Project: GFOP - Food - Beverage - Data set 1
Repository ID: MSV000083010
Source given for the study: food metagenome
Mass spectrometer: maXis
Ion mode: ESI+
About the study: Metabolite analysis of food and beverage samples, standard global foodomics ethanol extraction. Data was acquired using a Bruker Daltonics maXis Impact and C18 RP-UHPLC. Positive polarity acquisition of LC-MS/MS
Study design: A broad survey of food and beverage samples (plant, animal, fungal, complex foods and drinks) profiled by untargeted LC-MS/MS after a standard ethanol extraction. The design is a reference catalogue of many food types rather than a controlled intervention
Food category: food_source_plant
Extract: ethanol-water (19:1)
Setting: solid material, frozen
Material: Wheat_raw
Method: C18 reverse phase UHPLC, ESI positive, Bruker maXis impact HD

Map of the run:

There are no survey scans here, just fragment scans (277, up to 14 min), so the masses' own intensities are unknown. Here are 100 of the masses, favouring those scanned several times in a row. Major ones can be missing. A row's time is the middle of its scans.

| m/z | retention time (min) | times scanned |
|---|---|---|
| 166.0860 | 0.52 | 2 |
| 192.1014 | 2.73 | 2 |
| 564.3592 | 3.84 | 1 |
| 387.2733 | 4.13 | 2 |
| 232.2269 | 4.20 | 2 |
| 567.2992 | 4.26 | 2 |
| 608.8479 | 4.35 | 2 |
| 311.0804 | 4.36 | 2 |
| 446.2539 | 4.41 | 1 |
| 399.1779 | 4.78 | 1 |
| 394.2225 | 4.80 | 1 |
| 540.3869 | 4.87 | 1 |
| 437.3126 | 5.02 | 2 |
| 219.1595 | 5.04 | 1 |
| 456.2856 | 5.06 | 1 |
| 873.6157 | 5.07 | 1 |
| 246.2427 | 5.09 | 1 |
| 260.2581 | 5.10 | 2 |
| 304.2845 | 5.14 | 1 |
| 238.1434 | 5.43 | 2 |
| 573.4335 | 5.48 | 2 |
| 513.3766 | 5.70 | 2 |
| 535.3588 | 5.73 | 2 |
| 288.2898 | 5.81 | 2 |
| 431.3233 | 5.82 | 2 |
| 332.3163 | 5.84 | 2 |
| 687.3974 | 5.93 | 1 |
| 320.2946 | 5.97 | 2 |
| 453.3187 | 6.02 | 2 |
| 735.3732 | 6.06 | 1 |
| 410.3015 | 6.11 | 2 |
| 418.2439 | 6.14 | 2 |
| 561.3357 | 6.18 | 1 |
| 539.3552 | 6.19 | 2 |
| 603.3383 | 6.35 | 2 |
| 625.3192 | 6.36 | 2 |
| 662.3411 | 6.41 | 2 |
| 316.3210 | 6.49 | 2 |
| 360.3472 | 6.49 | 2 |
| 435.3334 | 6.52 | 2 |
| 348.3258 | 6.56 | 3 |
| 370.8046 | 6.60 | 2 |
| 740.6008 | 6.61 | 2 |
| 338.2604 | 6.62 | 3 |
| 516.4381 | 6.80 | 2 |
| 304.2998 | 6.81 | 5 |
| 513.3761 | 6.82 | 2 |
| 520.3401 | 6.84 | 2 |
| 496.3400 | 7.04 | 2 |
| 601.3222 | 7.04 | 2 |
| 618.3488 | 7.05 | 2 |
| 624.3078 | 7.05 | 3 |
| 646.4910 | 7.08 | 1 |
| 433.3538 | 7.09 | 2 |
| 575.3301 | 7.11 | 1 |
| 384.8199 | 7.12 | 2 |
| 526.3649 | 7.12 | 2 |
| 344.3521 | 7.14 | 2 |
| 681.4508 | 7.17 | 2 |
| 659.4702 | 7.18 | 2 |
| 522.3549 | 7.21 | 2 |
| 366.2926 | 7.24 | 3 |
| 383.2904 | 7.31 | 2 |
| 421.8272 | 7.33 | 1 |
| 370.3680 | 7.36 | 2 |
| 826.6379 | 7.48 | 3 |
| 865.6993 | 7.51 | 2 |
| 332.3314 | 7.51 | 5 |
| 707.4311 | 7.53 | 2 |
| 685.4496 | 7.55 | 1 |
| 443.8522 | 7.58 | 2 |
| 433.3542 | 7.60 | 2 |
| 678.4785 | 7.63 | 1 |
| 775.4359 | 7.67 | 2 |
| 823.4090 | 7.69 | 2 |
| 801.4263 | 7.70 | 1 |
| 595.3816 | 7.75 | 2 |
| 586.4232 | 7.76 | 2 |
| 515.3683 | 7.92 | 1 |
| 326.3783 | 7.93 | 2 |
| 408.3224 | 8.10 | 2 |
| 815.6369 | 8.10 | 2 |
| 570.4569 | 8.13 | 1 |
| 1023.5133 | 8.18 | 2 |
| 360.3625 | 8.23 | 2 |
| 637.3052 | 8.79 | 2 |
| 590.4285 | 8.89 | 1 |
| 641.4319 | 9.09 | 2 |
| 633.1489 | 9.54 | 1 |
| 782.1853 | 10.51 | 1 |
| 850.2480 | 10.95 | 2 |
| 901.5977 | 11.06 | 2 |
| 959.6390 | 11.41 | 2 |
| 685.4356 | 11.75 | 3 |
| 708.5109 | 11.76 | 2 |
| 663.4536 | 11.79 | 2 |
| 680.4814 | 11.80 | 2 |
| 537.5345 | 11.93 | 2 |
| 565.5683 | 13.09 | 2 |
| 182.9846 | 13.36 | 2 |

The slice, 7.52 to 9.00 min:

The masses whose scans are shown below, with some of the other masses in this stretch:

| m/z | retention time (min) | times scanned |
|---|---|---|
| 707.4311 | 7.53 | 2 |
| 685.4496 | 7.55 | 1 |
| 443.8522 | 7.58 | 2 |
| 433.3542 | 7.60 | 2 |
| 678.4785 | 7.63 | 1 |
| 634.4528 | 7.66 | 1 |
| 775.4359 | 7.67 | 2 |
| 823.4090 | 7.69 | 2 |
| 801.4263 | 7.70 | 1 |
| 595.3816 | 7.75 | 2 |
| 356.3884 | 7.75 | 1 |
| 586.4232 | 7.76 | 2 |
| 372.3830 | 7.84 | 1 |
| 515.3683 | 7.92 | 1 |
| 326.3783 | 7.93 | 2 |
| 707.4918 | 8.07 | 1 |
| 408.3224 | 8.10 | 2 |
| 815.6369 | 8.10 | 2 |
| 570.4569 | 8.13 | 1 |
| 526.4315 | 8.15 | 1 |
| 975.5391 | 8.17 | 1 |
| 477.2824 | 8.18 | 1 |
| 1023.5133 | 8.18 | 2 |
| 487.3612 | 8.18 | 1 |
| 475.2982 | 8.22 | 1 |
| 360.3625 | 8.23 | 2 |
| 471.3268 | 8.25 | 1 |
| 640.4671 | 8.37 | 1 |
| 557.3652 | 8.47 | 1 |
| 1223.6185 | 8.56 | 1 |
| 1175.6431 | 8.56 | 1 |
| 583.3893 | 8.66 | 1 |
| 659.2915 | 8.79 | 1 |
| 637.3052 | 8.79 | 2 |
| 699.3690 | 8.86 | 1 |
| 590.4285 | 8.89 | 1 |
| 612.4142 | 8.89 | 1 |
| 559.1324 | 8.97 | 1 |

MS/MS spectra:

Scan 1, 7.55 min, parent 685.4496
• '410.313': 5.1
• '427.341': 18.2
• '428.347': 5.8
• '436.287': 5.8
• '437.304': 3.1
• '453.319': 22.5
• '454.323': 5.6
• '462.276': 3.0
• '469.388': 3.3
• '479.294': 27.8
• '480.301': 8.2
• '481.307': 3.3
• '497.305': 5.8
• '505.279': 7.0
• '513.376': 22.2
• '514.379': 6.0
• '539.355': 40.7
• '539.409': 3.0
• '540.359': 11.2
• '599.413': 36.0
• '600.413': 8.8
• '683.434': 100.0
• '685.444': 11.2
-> No confident formula. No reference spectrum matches.

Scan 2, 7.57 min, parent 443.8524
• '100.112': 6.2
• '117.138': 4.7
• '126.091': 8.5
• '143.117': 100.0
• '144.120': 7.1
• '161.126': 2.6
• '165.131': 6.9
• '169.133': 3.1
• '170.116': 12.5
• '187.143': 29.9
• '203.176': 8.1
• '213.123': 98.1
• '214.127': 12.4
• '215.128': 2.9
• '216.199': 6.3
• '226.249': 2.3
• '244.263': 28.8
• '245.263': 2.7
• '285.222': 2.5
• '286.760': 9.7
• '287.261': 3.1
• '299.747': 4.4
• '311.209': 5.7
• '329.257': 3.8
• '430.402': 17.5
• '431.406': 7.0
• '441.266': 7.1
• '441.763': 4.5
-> Small ions: 126.091 C7H12NO+, 100.112 C6H14N+. No confident formula. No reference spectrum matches.

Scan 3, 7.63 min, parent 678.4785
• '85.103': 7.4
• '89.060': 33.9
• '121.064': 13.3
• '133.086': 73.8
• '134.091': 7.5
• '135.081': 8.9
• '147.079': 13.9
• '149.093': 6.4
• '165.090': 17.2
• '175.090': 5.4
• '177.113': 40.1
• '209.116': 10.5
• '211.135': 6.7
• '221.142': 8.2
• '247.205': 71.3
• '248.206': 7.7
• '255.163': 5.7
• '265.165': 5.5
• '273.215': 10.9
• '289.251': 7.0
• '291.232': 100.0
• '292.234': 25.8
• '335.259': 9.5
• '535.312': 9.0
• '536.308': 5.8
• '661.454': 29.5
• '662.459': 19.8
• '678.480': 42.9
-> [M+NH4]+ of C35H64O11; a weak lead is CCCCCCCCCc1ccc(OCCOCCOCCOCCOCCOCCOCCOCCOCCOCCO)cc1 or something close to it.
Structure candidates for C35H64O11 [M+NH4]+, most likely first: 27% CCCCCCCCCc1ccc(OCCOCCOCCOCCOCCOCCOCCOCCOCCOCCO)cc1 | 16% CCCCCCC(C)(C)c1ccc(OCCOCCOCCOCCOCCOCCOCCOCCOCCOCCO)cc1 | 4% CC(C)CC(C)CC(C)c1ccc(OCCOCCOCCOCCOCCOCCOCCOCCOCCOCCO)cc1 | 53% not listed
Annotated peaks: m/z 89.060 C4H9O2+ | m/z 121.064 C8H9O+ | m/z 133.086 C6H13O3+ | m/z 135.081 C9H11O+ | m/z 177.113 C8H17O4+ | m/z 209.116 C12H17O3+ | m/z 247.205 C17H27O+ | m/z 265.165 C12H25O6+ | m/z 289.251 C20H33O+ | m/z 291.232 C19H31O2+ | m/z 335.259 C21H35O3+ | m/z 535.312 C26H47O11+ | m/z 536.308 C25H46NO11+ | m/z 661.454 C35H65O11+ (loss of NH3) | m/z 678.480 C35H68NO11+ precursor

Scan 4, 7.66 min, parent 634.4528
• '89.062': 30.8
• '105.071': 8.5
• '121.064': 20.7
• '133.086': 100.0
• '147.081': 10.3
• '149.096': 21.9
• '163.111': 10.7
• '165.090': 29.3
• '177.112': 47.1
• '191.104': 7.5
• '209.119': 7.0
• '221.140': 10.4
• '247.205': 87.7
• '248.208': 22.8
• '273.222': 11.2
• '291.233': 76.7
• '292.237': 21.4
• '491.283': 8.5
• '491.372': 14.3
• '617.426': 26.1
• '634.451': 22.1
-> [M+NH4]+ of C33H60O10. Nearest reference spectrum Nonoxynol-9, CCCCCCCCCc1ccc(OCCOCCOCCOCCOCCOCCOCCOCCOCCO)cc1; the fit is partial, so an isomer is as likely.
Annotated peaks: m/z 121.064 C8H9O+ | m/z 133.086 C6H13O3+ | m/z 147.081 C10H11O+ | m/z 149.096 C10H13O+ | m/z 163.111 C11H15O+ | m/z 165.090 C10H13O2+ | m/z 177.112 C8H17O4+ | m/z 221.140 C13H19NO2+• | m/z 247.205 C17H27O+ | m/z 273.222 C19H29O+ | m/z 291.233 C19H31O2+ | m/z 491.283 C24H43O10+ | m/z 617.426 C33H61O10+ (loss of NH3) | m/z 634.451 C33H64NO10+ precursor

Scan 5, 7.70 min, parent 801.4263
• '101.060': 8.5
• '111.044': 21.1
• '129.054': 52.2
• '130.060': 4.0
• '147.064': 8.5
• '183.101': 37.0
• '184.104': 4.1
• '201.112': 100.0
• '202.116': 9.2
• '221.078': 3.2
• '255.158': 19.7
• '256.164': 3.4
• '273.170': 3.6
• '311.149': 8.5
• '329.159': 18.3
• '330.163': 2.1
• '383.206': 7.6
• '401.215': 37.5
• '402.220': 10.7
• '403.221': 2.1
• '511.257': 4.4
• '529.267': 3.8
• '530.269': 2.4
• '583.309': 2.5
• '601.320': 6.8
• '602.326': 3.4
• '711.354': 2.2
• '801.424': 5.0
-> Ion formula probably C40H65O16+.
Structure candidates, most likely first: 17% (AA-BD)2 cylic, O=C1CCCCC(=O)OCCCCOC(=O)CCCCC(=O)OCCCCO1 as [2M+H]+ | 11% O=C1CCCCC(=O)OCCCCOC(=O)CCCCC(=O)OCCCCOC(=O)CCCCC(=O)OCCCCOC(=O)CCCCC(=O)OCCCCO1 as [M+H]+ | 3% CC1COC(=O)CCCCC(=O)OCC(C)COC(=O)CCCCC(=O)OC1 as [2M+H]+ (in silico) | 3% CC1OC(=O)CCCCC(=O)OC(C)C(C)OC(=O)CCCCC(=O)OC1C as [2M+H]+ (in silico) | 66% not listed
Annotated peaks: m/z 101.060 C5H9O2+ | m/z 111.044 C6H7O2+ | m/z 129.054 C6H9O3+ | m/z 183.101 C10H15O3+ | m/z 201.112 C10H17O4+ | m/z 255.158 C14H23O4+ | m/z 311.149 C16H23O6+ | m/z 329.159 C16H25O7+ | m/z 383.206 C20H31O7+ | m/z 401.215 C20H33O8+ | m/z 601.320 C30H49O12+ | m/z 801.424 C40H65O16+ precursor

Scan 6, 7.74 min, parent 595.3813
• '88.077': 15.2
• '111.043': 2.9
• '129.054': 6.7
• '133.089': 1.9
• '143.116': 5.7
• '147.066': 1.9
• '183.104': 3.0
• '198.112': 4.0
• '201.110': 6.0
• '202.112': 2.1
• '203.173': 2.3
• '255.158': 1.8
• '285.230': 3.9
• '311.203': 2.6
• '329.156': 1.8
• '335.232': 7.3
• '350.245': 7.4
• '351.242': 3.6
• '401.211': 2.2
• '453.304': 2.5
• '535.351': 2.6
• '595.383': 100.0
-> Ion formula probably C31H56NaO9+. This ion alone may not settle the call.

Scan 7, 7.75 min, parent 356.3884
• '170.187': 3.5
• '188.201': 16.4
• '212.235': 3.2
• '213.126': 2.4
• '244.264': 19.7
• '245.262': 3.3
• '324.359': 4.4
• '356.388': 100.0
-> Ion formula C23H50NO+; adduct and structure open.
Structure candidates, most likely first: 15% decyl-dodecan-2-yl-hydroxy-methylazanium, CCCCCCCCCCC(C)[N+](C)(O)CCCCCCCCCC as [M]+ | 4% 2-ethyl-N-(2-ethylhexyl)-N-(6-methoxyhexyl)hexan-1-amine, CCCCC(CC)CN(CCCCCCOC)CC(CC)CCCC as [M+H]+ | 4% N-(3-butoxypropyl)-2-ethyl-N-(2-ethylhexyl)hexan-1-amine, CCCCOCCCN(CC(CC)CCCC)CC(CC)CCCC as [M+H]+ | 77% not listed
Annotated peaks: m/z 188.201 C11H26NO+ | m/z 244.264 C15H34NO+ | m/z 356.388 C23H50NO+ precursor

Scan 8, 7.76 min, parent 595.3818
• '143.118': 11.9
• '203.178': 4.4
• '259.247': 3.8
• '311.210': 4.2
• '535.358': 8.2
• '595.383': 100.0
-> Ion formula C31H56NaO9+; adduct and structure open. This ion alone may not settle the call.

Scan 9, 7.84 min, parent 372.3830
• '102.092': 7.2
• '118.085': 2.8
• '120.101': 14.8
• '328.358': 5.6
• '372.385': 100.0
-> Ion formula C23H50NO2+; adduct and structure open.
Annotated peaks: m/z 102.092 C5H12NO+ | m/z 118.085 C5H12NO2+ | m/z 120.101 C5H14NO2+ | m/z 328.358 C21H46NO+ (loss of C2H4O) | m/z 372.385 C23H50NO2+ precursor

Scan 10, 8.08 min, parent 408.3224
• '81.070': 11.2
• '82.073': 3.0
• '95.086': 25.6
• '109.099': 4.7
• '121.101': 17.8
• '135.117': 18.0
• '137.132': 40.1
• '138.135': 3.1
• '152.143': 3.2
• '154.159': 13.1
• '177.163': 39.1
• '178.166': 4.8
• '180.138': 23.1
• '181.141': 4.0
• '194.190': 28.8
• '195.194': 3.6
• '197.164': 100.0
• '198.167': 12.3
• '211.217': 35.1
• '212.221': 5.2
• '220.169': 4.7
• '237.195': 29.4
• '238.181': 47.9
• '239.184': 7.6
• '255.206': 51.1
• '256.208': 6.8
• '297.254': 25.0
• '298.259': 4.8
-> Ion formula probably C23H42N3O3+.
Annotated peaks: m/z 81.070 C6H9+ | m/z 95.086 C7H11+ | m/z 121.101 C9H13+ | m/z 135.117 C10H15+ | m/z 137.132 C10H17+ | m/z 154.159 C10H20N+ | m/z 177.163 C13H21+ | m/z 180.138 C11H18NO+ | m/z 194.190 C13H24N+ | m/z 197.164 C11H21N2O+ | m/z 211.217 C13H27N2+ | m/z 220.169 C14H22NO+ | m/z 237.195 C14H25N2O+ | m/z 238.181 C14H24NO2+ | m/z 255.206 C14H27N2O2+ | m/z 297.254 C17H33N2O2+

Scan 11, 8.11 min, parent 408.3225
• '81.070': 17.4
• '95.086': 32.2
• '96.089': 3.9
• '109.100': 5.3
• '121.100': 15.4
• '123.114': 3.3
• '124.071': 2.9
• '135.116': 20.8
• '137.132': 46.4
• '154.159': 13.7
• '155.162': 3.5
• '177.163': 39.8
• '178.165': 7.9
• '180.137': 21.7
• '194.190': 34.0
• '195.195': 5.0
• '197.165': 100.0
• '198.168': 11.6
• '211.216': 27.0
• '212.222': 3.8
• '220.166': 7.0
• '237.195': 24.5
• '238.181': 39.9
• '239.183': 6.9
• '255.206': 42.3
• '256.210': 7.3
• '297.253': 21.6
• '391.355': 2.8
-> Ion formula probably C23H42N3O3+.
Annotated peaks: m/z 81.070 C6H9+ | m/z 95.086 C7H11+ | m/z 109.100 C8H13+ | m/z 121.100 C9H13+ | m/z 135.116 C10H15+ | m/z 137.132 C10H17+ | m/z 154.159 C10H20N+ | m/z 177.163 C13H21+ | m/z 180.137 C11H18NO+ | m/z 194.190 C13H24N+ | m/z 197.165 C11H21N2O+ | m/z 211.216 C13H27N2+ | m/z 220.166 C9H22N3O3+ | m/z 237.195 C14H25N2O+ | m/z 238.181 C14H24NO2+ | m/z 255.206 C14H27N2O2+ | m/z 297.253 C17H33N2O2+

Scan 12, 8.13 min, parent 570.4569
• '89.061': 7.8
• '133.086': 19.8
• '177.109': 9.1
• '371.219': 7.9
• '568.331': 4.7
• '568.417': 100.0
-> Ion formula C29H64NO9+; adduct and structure open. A better scan would help confirm this. Much of the strong signal is not assigned to this ion.

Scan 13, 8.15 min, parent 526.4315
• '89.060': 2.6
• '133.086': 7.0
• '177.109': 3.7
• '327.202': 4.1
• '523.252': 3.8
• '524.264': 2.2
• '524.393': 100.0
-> Ion formula C27H60NO8+; adduct and structure open. A better scan would help confirm this. Much of the strong signal is not assigned to this ion.

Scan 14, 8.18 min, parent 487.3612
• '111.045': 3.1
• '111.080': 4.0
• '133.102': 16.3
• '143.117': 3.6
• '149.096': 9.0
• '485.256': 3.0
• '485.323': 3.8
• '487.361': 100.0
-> Ion C25H52NaO7+, likely [M+Na]+ of C25H52O7; structure open. This ion alone may not settle the call.
Annotated peaks: m/z 111.080 C7H11O+ | m/z 133.102 C10H13+ | m/z 149.096 C10H13O+ | m/z 487.361 C25H52NaO7+ precursor

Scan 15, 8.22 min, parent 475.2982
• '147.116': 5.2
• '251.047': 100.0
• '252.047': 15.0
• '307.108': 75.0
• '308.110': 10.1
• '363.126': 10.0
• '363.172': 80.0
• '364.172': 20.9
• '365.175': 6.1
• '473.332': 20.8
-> Ion C28H44O4P+, likely [M+H]+ of C28H43O4P; structure open.
Annotated peaks: m/z 147.116 C11H15+ | m/z 307.108 C16H20O4P+ | m/z 363.172 C20H28O4P+

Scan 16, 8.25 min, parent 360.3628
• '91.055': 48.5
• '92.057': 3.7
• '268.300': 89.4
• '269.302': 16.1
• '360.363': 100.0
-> Cetalkonium, CCCCCCCCCCCCCCCC[N+](C)(C)Cc1ccccc1 or a close isomer (C25H46N, [M]+). Class: Benzene and substituted derivatives.
Annotated peaks: m/z 91.055 C7H7+ | m/z 268.300 C18H38N+ (loss of C7H8) | m/z 360.363 C25H46N+ precursor

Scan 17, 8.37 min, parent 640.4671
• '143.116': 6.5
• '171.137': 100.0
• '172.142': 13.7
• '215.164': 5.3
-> Ion C32H66NO11+, likely [M+NH4]+ of C32H62O11; structure open.
Structure candidates for C32H62O11 [M+NH4]+, most likely first: 49% CCCCCCCC(=O)OCCOCCOCCOCCOCCOCCOCCOCCOC(=O)CCCCCCC | 5% CCCCCCCC(=O)OCCOCCOCCOCCOCCOCCOCCOCCOC(=O)C(CC)CCCC | 46% not listed
Annotated peaks: m/z 171.137 C10H19O2+ | m/z 215.164 C12H23O3+

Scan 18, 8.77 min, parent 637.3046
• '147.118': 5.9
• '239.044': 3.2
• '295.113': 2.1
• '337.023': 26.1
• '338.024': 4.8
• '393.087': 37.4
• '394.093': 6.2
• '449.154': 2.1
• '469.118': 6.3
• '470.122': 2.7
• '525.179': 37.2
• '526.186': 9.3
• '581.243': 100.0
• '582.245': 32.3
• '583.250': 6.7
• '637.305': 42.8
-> Ion formula probably C33H51O8P2+.
Structure candidates for C33H50O8P2 [M+H]+, most likely first: 47% CC(C)(C)c1ccc(OP2(=O)OCC3(CO2)COP(=O)(Oc2ccc(C(C)(C)C)cc2C(C)(C)C)OC3)c(C(C)(C)C)c1 | 53% not listed
Annotated peaks: m/z 393.087 C15H23O8P2+ | m/z 469.118 C21H27O8P2+ | m/z 525.179 C25H35O8P2+ | m/z 581.243 C29H43O8P2+ (loss of C4H8) | m/z 637.305 C33H51O8P2+ precursor

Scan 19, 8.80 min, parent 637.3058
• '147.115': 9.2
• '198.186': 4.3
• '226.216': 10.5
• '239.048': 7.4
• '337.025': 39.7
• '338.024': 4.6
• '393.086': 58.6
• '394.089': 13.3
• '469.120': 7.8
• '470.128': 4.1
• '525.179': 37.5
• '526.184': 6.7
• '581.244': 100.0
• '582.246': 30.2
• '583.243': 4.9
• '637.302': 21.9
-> Ion formula probably C33H51O8P2+.
Structure candidates for C33H50O8P2 [M+H]+, most likely first: 47% CC(C)(C)c1ccc(OP2(=O)OCC3(CO2)COP(=O)(Oc2ccc(C(C)(C)C)cc2C(C)(C)C)OC3)c(C(C)(C)C)c1 | 53% not listed
Annotated peaks: m/z 393.086 C15H23O8P2+ | m/z 469.120 C21H27O8P2+ | m/z 525.179 C25H35O8P2+ | m/z 581.244 C29H43O8P2+ (loss of C4H8) | m/z 637.302 C33H51O8P2+ precursor

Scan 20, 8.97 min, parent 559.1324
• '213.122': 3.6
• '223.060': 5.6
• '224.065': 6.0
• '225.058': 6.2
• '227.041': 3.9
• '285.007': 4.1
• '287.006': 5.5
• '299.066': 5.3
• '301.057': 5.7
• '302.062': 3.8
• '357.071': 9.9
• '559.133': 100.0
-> Likely siloxane background ion. A better scan would help confirm this.

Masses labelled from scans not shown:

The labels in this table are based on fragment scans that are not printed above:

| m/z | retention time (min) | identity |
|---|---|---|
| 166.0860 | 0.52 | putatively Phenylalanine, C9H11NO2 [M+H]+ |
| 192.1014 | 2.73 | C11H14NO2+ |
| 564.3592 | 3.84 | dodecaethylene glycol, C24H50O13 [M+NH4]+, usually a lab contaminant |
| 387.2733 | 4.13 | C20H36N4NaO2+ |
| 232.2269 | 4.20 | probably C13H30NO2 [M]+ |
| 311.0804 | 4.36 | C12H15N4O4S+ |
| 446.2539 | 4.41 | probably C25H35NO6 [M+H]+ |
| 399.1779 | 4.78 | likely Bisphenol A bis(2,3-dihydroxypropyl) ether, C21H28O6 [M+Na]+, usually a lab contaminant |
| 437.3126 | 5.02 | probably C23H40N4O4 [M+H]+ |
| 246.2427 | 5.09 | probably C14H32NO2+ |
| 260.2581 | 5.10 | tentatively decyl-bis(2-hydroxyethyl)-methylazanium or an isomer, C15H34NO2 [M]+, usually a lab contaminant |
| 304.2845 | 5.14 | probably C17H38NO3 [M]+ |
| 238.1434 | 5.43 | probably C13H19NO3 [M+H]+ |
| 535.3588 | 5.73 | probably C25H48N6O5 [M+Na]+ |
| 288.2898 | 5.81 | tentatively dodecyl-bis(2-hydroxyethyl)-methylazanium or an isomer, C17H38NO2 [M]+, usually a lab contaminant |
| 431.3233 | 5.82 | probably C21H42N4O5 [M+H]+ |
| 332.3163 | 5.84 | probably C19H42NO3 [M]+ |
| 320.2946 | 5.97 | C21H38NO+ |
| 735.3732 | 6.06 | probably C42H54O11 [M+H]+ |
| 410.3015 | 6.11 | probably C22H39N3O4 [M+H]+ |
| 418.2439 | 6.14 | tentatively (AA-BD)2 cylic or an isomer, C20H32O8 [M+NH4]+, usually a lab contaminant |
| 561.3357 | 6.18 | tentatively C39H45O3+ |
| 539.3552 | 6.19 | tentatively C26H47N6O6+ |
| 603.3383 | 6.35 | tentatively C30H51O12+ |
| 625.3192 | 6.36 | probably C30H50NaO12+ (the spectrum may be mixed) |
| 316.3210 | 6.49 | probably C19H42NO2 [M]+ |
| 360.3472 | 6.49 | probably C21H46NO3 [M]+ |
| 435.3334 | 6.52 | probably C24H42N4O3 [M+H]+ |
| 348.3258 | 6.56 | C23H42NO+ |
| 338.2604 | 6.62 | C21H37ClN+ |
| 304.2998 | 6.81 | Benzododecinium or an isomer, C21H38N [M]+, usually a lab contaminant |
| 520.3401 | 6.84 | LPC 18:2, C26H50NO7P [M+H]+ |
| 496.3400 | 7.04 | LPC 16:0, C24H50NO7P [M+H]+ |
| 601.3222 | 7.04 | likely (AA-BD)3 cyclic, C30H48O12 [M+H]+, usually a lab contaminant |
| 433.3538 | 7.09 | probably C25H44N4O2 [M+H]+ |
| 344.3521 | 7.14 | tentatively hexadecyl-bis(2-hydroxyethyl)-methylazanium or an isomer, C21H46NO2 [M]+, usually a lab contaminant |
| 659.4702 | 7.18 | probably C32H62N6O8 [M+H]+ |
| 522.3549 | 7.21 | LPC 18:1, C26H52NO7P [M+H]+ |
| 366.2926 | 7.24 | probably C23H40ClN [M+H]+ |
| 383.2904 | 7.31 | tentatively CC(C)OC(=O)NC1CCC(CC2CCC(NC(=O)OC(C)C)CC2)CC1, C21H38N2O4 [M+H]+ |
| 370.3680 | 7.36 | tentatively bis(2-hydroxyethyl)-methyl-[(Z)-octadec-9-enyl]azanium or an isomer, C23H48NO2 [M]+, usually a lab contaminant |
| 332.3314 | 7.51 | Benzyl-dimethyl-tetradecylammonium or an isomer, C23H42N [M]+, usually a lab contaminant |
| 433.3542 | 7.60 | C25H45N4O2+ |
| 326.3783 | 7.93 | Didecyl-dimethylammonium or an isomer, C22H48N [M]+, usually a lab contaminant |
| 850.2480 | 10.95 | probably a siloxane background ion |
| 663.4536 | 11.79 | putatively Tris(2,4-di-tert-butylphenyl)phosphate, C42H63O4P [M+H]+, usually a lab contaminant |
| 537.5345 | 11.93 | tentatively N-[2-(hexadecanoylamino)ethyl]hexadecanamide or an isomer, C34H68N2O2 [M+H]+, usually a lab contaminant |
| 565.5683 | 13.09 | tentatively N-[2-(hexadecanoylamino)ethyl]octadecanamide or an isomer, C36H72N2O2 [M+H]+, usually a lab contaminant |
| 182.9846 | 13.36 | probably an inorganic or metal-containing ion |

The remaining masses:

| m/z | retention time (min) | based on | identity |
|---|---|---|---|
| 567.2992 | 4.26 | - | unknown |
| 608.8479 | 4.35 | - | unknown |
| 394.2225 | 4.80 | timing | probably [M+NH4]+ of the molecule that gives 399.1779 (likely Bisphenol A bis(2,3-dihydroxypropyl) ether), usually a lab contaminant |
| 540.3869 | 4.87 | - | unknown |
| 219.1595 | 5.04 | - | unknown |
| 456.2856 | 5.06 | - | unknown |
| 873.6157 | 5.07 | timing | probably [2M+H]+ of the molecule that gives 437.3126 (C23H40N4O4) |
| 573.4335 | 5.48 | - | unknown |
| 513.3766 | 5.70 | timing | probably [M+H]+ of the molecule that gives 535.3588 (C25H48N6O5) |
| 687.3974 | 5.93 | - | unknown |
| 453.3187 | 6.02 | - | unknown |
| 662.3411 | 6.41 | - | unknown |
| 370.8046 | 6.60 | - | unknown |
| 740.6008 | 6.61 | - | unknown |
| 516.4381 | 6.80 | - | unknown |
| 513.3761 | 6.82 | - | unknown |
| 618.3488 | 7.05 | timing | probably [M+NH4]+ of the molecule that gives 601.3222 (likely (AA-BD)3 cyclic), usually a lab contaminant |
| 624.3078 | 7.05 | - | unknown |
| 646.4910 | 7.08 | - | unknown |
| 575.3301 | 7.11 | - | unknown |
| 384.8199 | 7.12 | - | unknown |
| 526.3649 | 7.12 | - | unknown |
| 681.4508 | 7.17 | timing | probably [M+Na]+ of the molecule that gives 659.4702 (C32H62N6O8) |
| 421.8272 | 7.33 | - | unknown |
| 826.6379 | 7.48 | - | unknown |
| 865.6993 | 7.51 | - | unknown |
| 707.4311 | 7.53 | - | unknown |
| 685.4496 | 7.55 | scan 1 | unknown |
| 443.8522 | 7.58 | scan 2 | unknown |
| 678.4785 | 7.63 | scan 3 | tentatively CCCCCCCCCc1ccc(OCCOCCOCCOCCOCCOCCOCCOCCOCCOCCO)cc1 or an isomer, C35H64O11 [M+NH4]+, usually a lab contaminant |
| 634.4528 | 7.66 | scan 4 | tentatively Nonoxynol-9 or an isomer, C33H60O10 [M+NH4]+, usually a lab contaminant |
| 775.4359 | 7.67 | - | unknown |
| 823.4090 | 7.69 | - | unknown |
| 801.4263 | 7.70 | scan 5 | tentatively C40H65O16+ |
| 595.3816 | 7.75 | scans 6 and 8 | tentatively C31H56NaO9+ |
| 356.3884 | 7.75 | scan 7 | C23H50NO+ |
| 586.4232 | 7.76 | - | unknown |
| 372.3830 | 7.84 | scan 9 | C23H50NO2+ |
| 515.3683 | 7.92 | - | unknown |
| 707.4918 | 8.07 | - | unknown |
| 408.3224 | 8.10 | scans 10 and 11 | tentatively C23H42N3O3+ |
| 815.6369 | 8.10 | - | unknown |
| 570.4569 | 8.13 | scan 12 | probably C29H64NO9+ (the spectrum may be mixed) |
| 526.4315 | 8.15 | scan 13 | probably C27H60NO8+ (the spectrum may be mixed) |
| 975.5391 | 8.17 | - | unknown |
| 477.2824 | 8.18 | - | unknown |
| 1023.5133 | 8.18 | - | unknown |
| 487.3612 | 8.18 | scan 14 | probably C25H52O7 [M+Na]+ |
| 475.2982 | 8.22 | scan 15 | probably C28H43O4P [M+H]+ |
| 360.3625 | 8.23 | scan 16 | Cetalkonium or an isomer, C25H46N [M]+, usually a lab contaminant |
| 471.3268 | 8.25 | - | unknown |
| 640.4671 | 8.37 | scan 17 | probably C32H62O11 [M+NH4]+ |
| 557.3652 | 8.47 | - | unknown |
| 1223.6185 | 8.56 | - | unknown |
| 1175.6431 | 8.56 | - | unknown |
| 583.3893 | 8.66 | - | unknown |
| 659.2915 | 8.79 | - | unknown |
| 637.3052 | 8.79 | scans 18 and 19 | tentatively C33H51O8P2+ |
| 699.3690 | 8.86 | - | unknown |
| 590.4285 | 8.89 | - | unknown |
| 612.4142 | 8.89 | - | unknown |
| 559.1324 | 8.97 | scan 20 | probably a siloxane background ion |
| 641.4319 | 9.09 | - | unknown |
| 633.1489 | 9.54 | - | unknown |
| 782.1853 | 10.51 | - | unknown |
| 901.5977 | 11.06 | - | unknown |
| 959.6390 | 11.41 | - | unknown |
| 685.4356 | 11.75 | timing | probably [M+Na]+ of the molecule that gives 663.4536 (putatively Tris(2,4-di-tert-butylphenyl)phosphate), usually a lab contaminant |
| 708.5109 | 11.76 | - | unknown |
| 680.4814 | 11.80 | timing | probably [M+NH4]+ of the molecule that gives 663.4536 (putatively Tris(2,4-di-tert-butylphenyl)phosphate), usually a lab contaminant |

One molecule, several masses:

- At 4.78 min, 2 masses probably come from one molecule, likely Bisphenol A bis(2,3-dihydroxypropyl) ether (C21H28O6), usually a lab contaminant: 399.1779 [M+Na]+ and 394.2225 [M+NH4]+.
- At 5.02 min, 2 masses probably come from one molecule, C23H40N4O4: 437.3126 [M+H]+ and 873.6157 [2M+H]+.
- At 5.73 min, 2 masses probably come from one molecule, C25H48N6O5: 535.3588 [M+Na]+ and 513.3766 [M+H]+.
- At 7.04 min, 2 masses probably come from one molecule, likely (AA-BD)3 cyclic (C30H48O12), usually a lab contaminant: 601.3222 [M+H]+ and 618.3488 [M+NH4]+.
- At 7.18 min, 2 masses probably come from one molecule, C32H62N6O8: 659.4702 [M+H]+ and 681.4508 [M+Na]+.
- At 11.79 min, 3 masses probably come from one molecule, putatively Tris(2,4-di-tert-butylphenyl)phosphate (C42H63O4P), usually a lab contaminant: 663.4536 [M+H]+, 685.4356 [M+Na]+ and 680.4814 [M+NH4]+.